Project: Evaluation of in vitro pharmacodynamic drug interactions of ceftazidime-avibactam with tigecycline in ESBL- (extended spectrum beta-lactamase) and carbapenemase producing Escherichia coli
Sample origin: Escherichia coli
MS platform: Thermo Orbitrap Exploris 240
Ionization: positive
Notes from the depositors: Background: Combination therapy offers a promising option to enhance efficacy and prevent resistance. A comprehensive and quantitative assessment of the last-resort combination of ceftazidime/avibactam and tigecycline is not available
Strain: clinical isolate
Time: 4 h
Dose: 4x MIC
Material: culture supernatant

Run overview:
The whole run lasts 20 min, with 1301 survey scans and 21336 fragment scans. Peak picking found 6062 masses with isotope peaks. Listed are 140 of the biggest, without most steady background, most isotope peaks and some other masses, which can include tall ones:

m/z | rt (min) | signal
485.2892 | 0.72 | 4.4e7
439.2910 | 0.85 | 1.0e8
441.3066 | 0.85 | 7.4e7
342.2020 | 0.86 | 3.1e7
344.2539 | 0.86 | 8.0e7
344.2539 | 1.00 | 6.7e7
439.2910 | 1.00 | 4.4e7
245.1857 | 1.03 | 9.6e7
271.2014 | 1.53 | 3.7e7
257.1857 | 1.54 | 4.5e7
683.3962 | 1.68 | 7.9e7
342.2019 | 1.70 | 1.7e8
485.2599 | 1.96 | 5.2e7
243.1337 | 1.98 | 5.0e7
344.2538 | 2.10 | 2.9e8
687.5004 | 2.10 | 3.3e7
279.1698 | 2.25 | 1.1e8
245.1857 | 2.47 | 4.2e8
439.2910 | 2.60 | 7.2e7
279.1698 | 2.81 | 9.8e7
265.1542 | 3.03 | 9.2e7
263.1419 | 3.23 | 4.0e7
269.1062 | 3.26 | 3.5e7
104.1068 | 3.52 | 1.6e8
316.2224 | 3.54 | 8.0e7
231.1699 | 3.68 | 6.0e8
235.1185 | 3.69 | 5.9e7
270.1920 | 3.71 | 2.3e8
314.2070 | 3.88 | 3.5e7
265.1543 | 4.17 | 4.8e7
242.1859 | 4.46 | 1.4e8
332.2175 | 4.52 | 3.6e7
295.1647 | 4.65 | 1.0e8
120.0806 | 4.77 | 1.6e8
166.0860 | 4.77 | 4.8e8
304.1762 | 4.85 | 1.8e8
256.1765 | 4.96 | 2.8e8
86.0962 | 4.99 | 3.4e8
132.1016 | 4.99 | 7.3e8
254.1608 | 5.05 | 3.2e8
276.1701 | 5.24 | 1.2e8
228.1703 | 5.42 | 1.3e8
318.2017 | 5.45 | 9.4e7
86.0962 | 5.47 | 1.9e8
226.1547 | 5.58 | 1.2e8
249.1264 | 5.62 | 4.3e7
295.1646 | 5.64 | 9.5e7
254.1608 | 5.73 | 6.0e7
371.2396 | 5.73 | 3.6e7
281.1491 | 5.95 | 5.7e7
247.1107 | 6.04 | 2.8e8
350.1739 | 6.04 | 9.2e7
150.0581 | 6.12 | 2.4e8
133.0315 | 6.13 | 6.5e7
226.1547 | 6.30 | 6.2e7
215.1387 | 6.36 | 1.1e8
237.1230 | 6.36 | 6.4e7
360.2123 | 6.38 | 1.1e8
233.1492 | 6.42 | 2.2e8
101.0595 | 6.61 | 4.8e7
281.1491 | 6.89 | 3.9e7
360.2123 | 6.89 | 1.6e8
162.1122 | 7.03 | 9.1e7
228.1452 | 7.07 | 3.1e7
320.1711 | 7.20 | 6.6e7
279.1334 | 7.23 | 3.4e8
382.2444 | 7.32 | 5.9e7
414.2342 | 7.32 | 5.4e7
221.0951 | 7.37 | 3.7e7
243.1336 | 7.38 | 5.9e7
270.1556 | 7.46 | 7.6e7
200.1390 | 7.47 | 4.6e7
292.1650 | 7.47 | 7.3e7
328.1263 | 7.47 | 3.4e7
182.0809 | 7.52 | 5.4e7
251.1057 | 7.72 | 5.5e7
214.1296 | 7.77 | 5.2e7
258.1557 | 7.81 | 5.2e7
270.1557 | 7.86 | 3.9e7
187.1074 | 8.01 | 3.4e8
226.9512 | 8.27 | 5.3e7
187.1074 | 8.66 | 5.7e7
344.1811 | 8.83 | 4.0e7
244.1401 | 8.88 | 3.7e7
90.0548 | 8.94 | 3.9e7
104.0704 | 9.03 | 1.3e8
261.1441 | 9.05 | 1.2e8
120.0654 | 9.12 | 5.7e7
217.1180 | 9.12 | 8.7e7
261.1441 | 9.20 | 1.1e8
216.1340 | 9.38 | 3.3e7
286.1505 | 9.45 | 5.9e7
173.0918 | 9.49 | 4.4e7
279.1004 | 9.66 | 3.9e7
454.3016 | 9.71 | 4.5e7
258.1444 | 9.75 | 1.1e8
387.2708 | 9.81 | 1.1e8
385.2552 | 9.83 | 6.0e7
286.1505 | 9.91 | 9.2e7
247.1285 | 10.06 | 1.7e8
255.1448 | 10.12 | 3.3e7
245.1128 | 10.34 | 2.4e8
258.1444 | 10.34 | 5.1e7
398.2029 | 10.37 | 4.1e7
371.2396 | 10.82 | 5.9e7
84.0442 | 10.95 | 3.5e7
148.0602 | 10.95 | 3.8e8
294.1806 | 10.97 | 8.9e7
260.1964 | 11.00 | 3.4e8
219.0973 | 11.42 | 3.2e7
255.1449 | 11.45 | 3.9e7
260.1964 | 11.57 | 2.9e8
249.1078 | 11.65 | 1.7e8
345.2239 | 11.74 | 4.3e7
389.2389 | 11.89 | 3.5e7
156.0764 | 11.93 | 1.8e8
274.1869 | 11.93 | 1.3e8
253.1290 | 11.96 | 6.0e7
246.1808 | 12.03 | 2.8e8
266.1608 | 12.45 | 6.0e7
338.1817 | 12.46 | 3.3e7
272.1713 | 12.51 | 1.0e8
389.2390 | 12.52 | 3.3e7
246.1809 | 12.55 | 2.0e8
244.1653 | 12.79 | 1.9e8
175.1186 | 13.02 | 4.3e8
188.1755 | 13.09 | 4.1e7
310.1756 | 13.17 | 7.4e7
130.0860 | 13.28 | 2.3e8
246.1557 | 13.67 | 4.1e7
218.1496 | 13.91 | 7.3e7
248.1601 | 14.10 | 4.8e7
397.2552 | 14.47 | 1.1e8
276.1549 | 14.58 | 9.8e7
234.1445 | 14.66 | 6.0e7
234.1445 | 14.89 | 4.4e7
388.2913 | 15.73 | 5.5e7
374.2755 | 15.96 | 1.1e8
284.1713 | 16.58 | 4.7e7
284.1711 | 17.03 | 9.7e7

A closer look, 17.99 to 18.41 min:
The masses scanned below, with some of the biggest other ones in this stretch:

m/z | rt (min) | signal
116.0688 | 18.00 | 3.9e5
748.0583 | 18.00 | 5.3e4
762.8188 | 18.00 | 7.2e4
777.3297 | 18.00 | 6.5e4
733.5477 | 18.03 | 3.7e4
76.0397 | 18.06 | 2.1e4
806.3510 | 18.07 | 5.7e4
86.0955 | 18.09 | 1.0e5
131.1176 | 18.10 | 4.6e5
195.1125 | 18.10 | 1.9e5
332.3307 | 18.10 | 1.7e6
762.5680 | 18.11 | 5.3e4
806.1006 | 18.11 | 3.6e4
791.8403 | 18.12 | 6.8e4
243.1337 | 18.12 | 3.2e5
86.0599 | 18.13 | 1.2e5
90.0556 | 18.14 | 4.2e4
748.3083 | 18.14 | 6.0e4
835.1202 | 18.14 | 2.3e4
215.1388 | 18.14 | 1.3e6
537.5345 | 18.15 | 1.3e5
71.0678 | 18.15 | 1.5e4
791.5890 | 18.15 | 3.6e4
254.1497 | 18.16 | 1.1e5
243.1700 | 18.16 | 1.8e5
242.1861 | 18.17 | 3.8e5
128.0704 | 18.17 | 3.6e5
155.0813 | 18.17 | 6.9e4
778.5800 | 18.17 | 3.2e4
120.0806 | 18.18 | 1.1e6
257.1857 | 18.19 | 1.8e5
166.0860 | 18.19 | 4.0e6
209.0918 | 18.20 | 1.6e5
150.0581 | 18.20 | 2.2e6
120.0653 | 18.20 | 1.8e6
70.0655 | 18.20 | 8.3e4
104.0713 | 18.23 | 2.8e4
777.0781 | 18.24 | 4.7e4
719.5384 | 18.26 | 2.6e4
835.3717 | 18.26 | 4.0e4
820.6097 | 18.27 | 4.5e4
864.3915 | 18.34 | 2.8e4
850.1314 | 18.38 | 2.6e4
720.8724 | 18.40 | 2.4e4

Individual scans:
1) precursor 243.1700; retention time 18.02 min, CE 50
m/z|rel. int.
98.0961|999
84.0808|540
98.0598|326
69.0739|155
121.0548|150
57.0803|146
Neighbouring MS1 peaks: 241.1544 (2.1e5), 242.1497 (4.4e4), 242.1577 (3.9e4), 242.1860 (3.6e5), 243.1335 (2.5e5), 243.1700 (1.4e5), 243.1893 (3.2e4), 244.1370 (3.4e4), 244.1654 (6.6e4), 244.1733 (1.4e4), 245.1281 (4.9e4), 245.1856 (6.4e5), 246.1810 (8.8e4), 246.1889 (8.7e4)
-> Composition C12H23N2O3+; not identified further. Estimated probability 1.00.
Assigned peaks:
  98.0961: C6H12N+
  98.0598: C5H8NO+
  84.0808: C5H10N+

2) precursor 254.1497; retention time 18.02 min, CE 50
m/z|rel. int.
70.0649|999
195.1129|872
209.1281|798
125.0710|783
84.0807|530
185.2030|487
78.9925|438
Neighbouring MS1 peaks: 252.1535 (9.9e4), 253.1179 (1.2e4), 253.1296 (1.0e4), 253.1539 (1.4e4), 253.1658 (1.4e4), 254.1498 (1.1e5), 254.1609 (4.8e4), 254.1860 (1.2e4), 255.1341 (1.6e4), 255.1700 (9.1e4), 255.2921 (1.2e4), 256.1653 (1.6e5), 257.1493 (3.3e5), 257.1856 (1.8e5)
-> Composition C12H20N3O3+; not identified further. Estimated probability 0.92. Likely class: Carboxylic acids and derivatives.
Assigned peaks:
  209.1281: C11H17N2O2+ (CH3NO lost)
  195.1129: C10H15N2O2+ (C2H5NO lost)
  125.0710: C6H9N2O+
  84.0807: C5H10N+
  70.0649: C4H8N+

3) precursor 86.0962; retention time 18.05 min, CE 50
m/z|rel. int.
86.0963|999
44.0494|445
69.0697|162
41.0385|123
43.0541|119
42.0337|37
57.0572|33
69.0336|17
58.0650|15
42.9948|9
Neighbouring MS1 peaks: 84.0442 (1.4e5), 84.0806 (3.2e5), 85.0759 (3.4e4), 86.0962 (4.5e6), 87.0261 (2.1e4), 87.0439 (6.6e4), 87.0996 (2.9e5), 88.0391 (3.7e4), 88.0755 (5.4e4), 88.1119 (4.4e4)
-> Composition C5H12N+; not identified further. Estimated probability 1.00.
Assigned peaks:
  86.0963: precursor
  69.0697: C5H9+ (NH3 lost)
  44.0494: C2H6N+ (C3H6 lost)
  43.0541: C3H7+ (C2H5N lost)
  42.0337: C2H4N+ (C3H8 lost)
  41.0385: C3H5+ (C2H7N lost)

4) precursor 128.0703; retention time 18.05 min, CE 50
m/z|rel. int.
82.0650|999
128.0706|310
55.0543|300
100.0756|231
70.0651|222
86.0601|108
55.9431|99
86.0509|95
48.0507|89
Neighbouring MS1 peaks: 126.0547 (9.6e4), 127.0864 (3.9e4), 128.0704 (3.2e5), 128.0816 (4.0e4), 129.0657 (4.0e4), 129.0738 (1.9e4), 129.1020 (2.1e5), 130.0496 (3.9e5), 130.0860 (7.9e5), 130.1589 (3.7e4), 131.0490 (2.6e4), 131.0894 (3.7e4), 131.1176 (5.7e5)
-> Composition C6H10NO2+; not identified further. Estimated probability 1.00.
Assigned peaks:
  128.0706: precursor
  100.0756: C5H10NO+ (CO lost)
  86.0601: C4H8NO+ (C2H2O lost)
  82.0650: C5H8N+ (CH2O2 lost)
  70.0651: C4H8N+ (C2H2O2 lost)
  55.0543: C4H7+ (C2H3NO2 lost)

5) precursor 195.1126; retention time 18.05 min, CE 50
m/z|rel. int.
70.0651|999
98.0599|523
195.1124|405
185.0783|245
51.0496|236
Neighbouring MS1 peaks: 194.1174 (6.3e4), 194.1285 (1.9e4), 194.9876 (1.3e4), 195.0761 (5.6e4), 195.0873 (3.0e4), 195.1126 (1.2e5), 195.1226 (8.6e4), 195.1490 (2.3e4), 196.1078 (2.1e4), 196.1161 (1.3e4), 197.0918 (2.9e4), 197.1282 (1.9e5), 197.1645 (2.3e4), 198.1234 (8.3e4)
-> Composition C10H15N2O2+; not identified further. Estimated probability 1.00.
Assigned peaks:
  195.1124: precursor
  98.0599: C5H8NO+ (C5H7NO lost)
  70.0651: C4H8N+

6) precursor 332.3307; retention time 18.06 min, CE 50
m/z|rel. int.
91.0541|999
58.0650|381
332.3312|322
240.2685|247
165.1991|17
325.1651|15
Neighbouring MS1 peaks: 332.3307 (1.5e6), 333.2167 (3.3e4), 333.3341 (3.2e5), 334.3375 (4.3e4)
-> Composition C23H42N+; not identified further. Estimated probability 1.00.
Assigned peaks:
  332.3312: precursor
  240.2685: C16H34N+ (C7H8 lost)
  91.0541: C7H7+
  58.0650: C3H8N+

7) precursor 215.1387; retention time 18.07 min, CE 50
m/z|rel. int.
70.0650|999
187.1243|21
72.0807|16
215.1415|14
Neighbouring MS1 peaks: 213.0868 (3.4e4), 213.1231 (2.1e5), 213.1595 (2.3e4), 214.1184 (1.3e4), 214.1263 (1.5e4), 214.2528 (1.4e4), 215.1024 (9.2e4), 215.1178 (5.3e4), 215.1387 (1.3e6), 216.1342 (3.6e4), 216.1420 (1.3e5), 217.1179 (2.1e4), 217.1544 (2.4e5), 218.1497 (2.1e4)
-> Likely formula C10H18N2O3 ([M+H]+, ion C10H19N2O3+). Estimated probability 0.99. Likely class: Carboxylic acids and derivatives.
Assigned peaks:
  70.0650: C4H8N+
Ranked candidates for C10H18N2O3 [M+H]+:
  H-Pro-Val-OH, CC(C)C(NC(=O)C1CCCN1)C(=O)O: 41%
  not listed: 59%

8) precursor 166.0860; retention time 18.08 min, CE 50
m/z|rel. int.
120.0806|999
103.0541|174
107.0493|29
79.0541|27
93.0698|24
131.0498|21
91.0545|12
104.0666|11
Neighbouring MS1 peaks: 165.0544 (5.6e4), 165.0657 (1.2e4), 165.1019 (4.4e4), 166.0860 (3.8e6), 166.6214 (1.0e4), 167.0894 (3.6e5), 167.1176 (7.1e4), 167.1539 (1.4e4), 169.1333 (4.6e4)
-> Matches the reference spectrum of Phenylalanine. Formula C9H11NO2, ion [M+H]+, structure NC(Cc1ccccc1)C(=O)O.
Assigned peaks:
  131.0498: C9H7O+ (H2O + NH3 lost)
  120.0806: C8H10N+ (CH2O2 lost)
  107.0493: C7H7O+ (C2H5NO lost)
  103.0541: C8H7+ (CH5NO2 lost)
  93.0698: C7H9+ (C2H3NO2 lost)
  91.0545: C7H7+ (C2H5NO2 lost)
  79.0541: C6H7+ (C3H5NO2 lost)

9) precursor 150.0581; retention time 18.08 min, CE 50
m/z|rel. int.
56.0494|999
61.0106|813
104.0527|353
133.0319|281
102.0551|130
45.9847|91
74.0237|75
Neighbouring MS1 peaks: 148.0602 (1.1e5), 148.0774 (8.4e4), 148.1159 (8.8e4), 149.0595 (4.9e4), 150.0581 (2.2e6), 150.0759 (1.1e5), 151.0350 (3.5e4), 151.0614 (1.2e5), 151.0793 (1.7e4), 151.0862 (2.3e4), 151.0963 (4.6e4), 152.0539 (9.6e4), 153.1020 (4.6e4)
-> Methionine, C5H11NO2S, [M+H]+, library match (level 2). SMILES CSCCC(N)C(=O)O.
Assigned peaks:
  133.0319: C5H9O2S+ (NH3 lost)
  104.0527: C4H10NS+ (CH2O2 lost)
  102.0551: C4H8NO2+ (CH4S lost)
  61.0106: C2H5S+ (C3H7NO2 lost)
  56.0494: C3H6N+ (C2H6O2S lost)

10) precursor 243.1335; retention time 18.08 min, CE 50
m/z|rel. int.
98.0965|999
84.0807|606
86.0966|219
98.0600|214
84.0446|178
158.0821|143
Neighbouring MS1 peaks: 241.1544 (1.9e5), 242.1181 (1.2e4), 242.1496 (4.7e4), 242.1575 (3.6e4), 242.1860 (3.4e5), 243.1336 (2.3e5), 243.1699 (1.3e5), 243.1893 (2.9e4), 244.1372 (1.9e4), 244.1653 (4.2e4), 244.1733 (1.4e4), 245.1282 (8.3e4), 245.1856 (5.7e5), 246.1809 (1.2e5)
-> Composition C11H19N2O4+; not identified further. Estimated probability 0.99.
Assigned peaks:
  98.0965: C6H12N+
  98.0600: C5H8NO+
  86.0966: C5H12N+
  84.0807: C5H10N+
  84.0446: C4H6NO+

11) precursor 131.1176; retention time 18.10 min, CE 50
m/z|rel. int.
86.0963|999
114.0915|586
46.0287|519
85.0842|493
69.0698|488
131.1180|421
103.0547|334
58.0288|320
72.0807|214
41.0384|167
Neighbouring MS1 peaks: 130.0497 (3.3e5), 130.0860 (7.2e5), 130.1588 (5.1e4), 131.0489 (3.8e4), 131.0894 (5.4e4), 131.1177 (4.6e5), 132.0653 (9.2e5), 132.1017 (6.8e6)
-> Likely formula C6H14N2O ([M+H]+, ion C6H15N2O+). Estimated probability 0.97. Likely class: Carboxylic acids and derivatives.
Assigned peaks:
  131.1180: precursor
  114.0915: C6H12NO+ (NH3 lost)
  86.0963: C5H12N+ (CH3NO lost)
  72.0807: C4H10N+ (C2H5NO lost)
  69.0698: C5H9+ (CH6N2O lost)
  58.0288: C2H4NO+ (C4H11N lost)
  46.0287: CH4NO+ (C5H11N lost)
  41.0384: C3H5+ (C3H10N2O lost)
Ranked candidates for C6H14N2O [M+H]+:
  N-(5-aminopentyl)formamide, NCCCCCNC=O: 45%
  not listed: 55%

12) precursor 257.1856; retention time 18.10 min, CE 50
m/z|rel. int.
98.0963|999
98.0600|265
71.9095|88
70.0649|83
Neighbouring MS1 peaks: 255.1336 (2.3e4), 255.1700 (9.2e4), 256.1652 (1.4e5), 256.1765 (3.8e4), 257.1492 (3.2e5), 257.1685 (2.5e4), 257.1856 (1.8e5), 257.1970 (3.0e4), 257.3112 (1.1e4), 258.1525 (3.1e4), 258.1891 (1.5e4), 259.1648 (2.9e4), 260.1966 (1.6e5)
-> Composition C13H25N2O3+; not identified further. Estimated probability 0.97.
Assigned peaks:
  98.0963: C6H12N+
  98.0600: C5H8NO+
  70.0649: C4H8N+

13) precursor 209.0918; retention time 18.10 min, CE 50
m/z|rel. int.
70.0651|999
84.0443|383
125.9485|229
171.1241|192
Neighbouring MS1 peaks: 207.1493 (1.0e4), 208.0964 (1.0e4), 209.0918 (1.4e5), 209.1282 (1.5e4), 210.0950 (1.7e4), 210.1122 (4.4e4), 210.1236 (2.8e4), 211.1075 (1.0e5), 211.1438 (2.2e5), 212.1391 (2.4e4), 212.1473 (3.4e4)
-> Composition C10H13N2O3+; not identified further. Estimated probability 0.99.
Assigned peaks:
  84.0443: C4H6NO+
  70.0651: C4H8N+

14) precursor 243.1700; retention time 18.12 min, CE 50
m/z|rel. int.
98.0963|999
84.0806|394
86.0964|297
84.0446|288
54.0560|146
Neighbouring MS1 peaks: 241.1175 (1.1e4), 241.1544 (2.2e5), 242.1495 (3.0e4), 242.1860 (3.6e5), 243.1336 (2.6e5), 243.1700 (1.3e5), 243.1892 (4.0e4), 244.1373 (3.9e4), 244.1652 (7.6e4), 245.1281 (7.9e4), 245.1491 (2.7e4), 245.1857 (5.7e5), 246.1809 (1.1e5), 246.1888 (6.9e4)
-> Composition C12H23N2O3+; not identified further. Estimated probability 0.99.
Assigned peaks:
  98.0963: C6H12N+
  86.0964: C5H12N+
  84.0806: C5H10N+
  84.0446: C4H6NO+

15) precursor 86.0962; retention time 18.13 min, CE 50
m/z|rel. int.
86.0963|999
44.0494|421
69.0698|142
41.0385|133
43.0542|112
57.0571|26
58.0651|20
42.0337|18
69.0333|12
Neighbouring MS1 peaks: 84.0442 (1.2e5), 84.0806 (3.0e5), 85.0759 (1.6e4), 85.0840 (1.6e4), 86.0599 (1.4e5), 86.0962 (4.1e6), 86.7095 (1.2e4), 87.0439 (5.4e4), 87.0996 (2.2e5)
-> Composition C5H12N+; not identified further. Estimated probability 1.00.
Assigned peaks:
  86.0963: precursor
  69.0698: C5H9+ (NH3 lost)
  58.0651: C3H8N+ (C2H4 lost)
  44.0494: C2H6N+ (C3H6 lost)
  43.0542: C3H7+ (C2H5N lost)
  42.0337: C2H4N+ (C3H8 lost)
  41.0385: C3H5+ (C2H7N lost)

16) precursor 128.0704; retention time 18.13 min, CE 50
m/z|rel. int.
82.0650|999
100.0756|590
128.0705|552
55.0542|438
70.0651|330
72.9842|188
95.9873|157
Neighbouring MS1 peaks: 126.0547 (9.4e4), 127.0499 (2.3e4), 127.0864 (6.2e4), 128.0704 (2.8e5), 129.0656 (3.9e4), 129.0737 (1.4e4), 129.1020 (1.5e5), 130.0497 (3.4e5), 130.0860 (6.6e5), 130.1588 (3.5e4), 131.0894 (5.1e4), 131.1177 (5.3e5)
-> Composition C6H10NO2+; not identified further. Estimated probability 1.00.
Assigned peaks:
  128.0705: precursor
  100.0756: C5H10NO+ (CO lost)
  82.0650: C5H8N+ (CH2O2 lost)
  70.0651: C4H8N+ (C2H2O2 lost)
  55.0542: C4H7+ (C2H3NO2 lost)

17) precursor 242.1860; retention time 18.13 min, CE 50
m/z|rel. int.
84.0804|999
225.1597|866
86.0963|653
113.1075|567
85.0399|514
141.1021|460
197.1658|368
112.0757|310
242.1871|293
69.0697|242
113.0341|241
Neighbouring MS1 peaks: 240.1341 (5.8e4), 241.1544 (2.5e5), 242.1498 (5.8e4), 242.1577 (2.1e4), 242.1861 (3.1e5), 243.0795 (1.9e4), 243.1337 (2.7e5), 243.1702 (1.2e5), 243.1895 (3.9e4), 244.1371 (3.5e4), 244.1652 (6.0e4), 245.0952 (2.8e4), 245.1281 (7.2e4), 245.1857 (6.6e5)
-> Likely formula C12H23N3O2 ([M+H]+, ion C12H24N3O2+). Estimated probability 0.74.
Assigned peaks:
  242.1871: precursor
  225.1597: C12H21N2O2+ (NH3 lost)
  141.1021: C7H13N2O+
  113.1075: C6H13N2+
  113.0341: C4H5N2O2+
  112.0757: C6H10NO+
  86.0963: C5H12N+
  85.0399: C3H5N2O+
  84.0804: C5H10N+
  69.0697: C5H9+
Ranked candidates for C12H23N3O2 [M+H]+:
  3-(4-aminobutyl)-6-(2-methylpropyl)piperazine-2,5-dione, CC(C)CC1NC(=O)C(CCCCN)NC1=O: 34%
  3-(4-aminobutyl)-6-[(2S)-butan-2-yl]piperazine-2,5-dione, CCC(C)C1NC(=O)C(CCCCN)NC1=O (in silico): 12%
  not listed: 54%

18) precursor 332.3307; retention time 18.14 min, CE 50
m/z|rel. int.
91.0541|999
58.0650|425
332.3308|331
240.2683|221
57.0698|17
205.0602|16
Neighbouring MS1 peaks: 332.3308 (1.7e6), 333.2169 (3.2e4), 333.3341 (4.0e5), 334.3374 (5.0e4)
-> Composition C23H42N+; not identified further. Estimated probability 1.00. Likely class: Benzene and substituted derivatives.
Assigned peaks:
  332.3308: precursor
  240.2683: C16H34N+ (C7H8 lost)
  91.0541: C7H7+
  58.0650: C3H8N+

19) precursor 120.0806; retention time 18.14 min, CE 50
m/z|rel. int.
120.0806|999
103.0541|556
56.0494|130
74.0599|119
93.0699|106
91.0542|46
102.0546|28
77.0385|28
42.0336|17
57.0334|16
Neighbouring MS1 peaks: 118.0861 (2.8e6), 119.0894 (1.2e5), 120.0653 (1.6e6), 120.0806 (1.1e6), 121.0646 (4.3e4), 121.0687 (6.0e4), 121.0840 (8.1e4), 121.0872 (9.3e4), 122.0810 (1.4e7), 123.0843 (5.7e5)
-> Composition C8H10N+; not identified further. May be an in-source fragment. Estimated probability 1.00.
Assigned peaks:
  120.0806: precursor
  103.0541: C8H7+ (NH3 lost)
  93.0699: C7H9+ (HCN lost)
  91.0542: C7H7+ (CH3N lost)
  77.0385: C6H5+ (C2H5N lost)
  56.0494: C3H6N+ (C5H4 lost)

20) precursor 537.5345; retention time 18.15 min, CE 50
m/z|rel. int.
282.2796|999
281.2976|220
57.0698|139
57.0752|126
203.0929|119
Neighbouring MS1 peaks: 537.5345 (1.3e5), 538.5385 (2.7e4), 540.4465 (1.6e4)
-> Composition C34H69N2O2+; not identified further. Estimated probability 0.92.
Assigned peaks:
  282.2796: C18H36NO+
  57.0698: C4H9+

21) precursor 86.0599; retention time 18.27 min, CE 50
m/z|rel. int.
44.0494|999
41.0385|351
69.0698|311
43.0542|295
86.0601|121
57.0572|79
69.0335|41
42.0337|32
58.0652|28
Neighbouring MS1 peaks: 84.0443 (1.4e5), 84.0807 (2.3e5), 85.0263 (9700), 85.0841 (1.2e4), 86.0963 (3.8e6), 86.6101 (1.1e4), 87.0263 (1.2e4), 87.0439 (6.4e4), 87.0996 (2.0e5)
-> Likely formula C4H7NO ([M+H]+, ion C4H8NO+). Estimated probability 0.90. The spectrum may be mixed.
Assigned peaks:
  86.0601: precursor
  69.0335: C4H5O+ (NH3 lost)
  44.0494: C2H6N+ (C2H2O lost)
  43.0542: C3H7+ (HNCO lost)
  41.0385: C3H5+ (CH3NO lost)
Ranked candidates for C4H7NO [M+H]+:
  pyrrolidin-3-one, O=C1CCNC1: 10%
  2-methylazetidin-3-one, CC1NCC1=O: 3%
  not listed: 87%

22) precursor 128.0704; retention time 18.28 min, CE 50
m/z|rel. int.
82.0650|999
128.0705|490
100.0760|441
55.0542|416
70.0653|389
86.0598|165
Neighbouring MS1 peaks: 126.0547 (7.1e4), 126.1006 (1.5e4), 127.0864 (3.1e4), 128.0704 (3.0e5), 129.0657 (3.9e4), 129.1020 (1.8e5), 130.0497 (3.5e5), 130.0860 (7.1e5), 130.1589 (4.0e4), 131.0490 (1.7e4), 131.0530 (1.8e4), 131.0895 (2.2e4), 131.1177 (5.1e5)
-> Likely formula C6H9NO2 ([M+H]+, ion C6H10NO2+). Estimated probability 0.87.
Assigned peaks:
  128.0705: precursor
  100.0760: C5H10NO+ (CO lost)
  86.0598: C4H8NO+ (C2H2O lost)
  82.0650: C5H8N+ (CH2O2 lost)
  70.0653: C4H8N+ (C2H2O2 lost)
  55.0542: C4H7+ (C2H3NO2 lost)

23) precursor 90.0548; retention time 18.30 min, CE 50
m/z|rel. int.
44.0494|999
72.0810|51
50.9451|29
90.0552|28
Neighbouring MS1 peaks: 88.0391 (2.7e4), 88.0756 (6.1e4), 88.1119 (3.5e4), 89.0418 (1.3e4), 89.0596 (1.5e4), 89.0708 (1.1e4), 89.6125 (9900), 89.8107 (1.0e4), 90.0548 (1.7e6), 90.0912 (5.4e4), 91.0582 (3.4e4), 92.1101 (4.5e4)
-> Likely formula C3H7NO2 ([M+H]+, ion C3H8NO2+). Estimated probability 0.80.
Assigned peaks:
  90.0552: precursor
  44.0494: C2H6N+ (CH2O2 lost)

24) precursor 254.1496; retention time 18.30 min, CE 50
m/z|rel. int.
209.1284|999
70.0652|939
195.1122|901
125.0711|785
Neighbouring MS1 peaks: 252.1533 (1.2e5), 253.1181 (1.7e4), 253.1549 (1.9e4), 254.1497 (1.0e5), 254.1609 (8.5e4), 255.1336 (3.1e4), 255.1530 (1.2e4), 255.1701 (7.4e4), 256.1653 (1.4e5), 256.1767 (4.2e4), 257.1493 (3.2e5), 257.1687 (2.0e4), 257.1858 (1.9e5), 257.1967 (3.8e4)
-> Tentative composition C12H20N3O3+. Estimated probability 0.70.
Assigned peaks:
  209.1284: C11H17N2O2+ (CH3NO lost)
  195.1122: C10H15N2O2+ (C2H5NO lost)
  125.0711: C6H9N2O+
  70.0652: C4H8N+

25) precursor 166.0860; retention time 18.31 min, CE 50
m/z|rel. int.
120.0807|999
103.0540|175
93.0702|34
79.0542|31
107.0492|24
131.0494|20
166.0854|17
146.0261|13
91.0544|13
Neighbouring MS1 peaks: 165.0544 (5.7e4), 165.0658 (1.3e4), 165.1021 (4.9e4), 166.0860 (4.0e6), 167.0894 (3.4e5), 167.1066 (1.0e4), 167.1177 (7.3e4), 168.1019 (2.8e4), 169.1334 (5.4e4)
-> Neutral formula C9H11NO2 ([M+H]+); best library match Phenylalanine, SMILES NC(Cc1ccccc1)C(=O)O. (Organic acids and derivatives > Carboxylic acids and derivatives).
Assigned peaks:
  166.0854: precursor
  131.0494: C9H7O+ (H2O + NH3 lost)
  120.0807: C8H10N+ (CH2O2 lost)
  107.0492: C7H7O+ (C2H5NO lost)
  103.0540: C8H7+ (CH5NO2 lost)
  93.0702: C7H9+ (C2H3NO2 lost)
  91.0544: C7H7+ (C2H5NO2 lost)
  79.0542: C6H7+ (C3H5NO2 lost)

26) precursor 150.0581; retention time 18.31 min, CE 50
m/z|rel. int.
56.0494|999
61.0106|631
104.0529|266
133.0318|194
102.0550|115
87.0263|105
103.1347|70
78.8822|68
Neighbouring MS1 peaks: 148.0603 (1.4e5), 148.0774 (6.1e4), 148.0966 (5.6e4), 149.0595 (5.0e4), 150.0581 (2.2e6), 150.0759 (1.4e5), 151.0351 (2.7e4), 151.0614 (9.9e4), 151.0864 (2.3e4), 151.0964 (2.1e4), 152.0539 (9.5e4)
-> Methionine, C5H11NO2S, [M+H]+, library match (level 2). SMILES C(CC(N)C(=O)O)SC No standard was run, so an isomer is possible. (Organic acids and derivatives / Carboxylic acids and derivatives).
Assigned peaks:
  133.0318: C5H9O2S+ (NH3 lost)
  104.0529: C4H10NS+ (CH2O2 lost)
  102.0550: C4H8NO2+ (CH4S lost)
  61.0106: C2H5S+ (C3H7NO2 lost)
  56.0494: C3H6N+ (C2H6O2S lost)

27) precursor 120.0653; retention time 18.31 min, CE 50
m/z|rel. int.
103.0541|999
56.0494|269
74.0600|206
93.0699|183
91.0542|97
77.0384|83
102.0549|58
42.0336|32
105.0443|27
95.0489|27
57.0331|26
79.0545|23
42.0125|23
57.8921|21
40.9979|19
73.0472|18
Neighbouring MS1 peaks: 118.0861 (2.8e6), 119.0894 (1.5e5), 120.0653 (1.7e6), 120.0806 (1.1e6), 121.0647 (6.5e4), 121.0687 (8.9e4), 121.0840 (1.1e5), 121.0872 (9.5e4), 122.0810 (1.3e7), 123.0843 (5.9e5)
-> Composition C4H10NO3+; not identified further.

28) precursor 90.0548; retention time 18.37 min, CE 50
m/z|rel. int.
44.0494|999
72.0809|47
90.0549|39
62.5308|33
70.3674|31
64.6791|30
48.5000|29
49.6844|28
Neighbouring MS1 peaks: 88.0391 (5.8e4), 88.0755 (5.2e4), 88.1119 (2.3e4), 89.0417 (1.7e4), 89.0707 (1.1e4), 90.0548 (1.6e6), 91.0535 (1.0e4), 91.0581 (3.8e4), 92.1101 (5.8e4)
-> [M+H]+ of C3H7NO2; best candidate, uncertain: Alanine, CC(N)C(=O)O. Estimated probability 0.51.
Assigned peaks:
  90.0549: precursor
  44.0494: C2H6N+ (CH2O2 lost)
Ranked candidates for C3H7NO2 [M+H]+:
  Alanine, CC(N)C(=O)O: 51%
  Sarcosine, CNCC(=O)O: 13%
  not listed: 36%

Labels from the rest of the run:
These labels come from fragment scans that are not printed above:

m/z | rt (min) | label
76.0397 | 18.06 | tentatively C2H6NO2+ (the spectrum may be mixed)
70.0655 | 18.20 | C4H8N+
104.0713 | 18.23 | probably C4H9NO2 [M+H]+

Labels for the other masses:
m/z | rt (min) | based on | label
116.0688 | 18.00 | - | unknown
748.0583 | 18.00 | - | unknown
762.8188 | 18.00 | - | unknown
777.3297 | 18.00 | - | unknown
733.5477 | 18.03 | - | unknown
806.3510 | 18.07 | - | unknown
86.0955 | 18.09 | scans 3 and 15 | C5H12N+
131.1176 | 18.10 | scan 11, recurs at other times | probably C6H14N2O [M+H]+ (perhaps background, or a peak's tail)
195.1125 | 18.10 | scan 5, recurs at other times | C10H15N2O2+ (perhaps background, or a peak's tail)
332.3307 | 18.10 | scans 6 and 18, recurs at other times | C23H42N+ (perhaps background, or a peak's tail)
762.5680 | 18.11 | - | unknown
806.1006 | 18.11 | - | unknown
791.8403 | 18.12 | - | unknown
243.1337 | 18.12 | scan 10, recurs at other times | C11H19N2O4+ (perhaps background, or a peak's tail)
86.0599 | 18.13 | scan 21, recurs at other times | probably C4H7NO [M+H]+ (the spectrum may be mixed) (perhaps background, or a peak's tail)
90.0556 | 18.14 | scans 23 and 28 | tentatively Alanine, C3H7NO2 [M+H]+
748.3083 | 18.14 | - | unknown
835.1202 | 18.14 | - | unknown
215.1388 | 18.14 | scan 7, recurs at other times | probably C10H18N2O3 [M+H]+ (perhaps background, or a peak's tail)
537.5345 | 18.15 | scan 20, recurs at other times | C34H69N2O2+ (perhaps background, or a peak's tail)
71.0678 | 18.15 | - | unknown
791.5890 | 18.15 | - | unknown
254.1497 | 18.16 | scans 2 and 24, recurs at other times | C12H20N3O3+ (perhaps background, or a peak's tail)
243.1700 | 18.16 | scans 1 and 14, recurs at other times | C12H23N2O3+ (perhaps background, or a peak's tail)
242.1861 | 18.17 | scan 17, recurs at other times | probably C12H23N3O2 [M+H]+ (perhaps background, or a peak's tail)
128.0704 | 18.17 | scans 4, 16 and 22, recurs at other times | probably C6H9NO2 [M+H]+ (perhaps background, or a peak's tail)
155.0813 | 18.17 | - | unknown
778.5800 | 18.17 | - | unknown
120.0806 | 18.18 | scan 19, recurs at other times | C8H10N+ (perhaps background, or a peak's tail)
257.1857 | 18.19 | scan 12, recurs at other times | C13H25N2O3+ (perhaps background, or a peak's tail)
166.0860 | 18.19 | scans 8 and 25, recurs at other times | putatively Phenylalanine, C9H11NO2 [M+H]+ (perhaps background, or a peak's tail)
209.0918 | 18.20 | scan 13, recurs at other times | C10H13N2O3+ (perhaps background, or a peak's tail)
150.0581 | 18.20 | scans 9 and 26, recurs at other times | putatively Methionine, C5H11NO2S [M+H]+ (perhaps background, or a peak's tail)
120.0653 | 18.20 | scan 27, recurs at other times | probably C4H10NO3+ (perhaps background, or a peak's tail)
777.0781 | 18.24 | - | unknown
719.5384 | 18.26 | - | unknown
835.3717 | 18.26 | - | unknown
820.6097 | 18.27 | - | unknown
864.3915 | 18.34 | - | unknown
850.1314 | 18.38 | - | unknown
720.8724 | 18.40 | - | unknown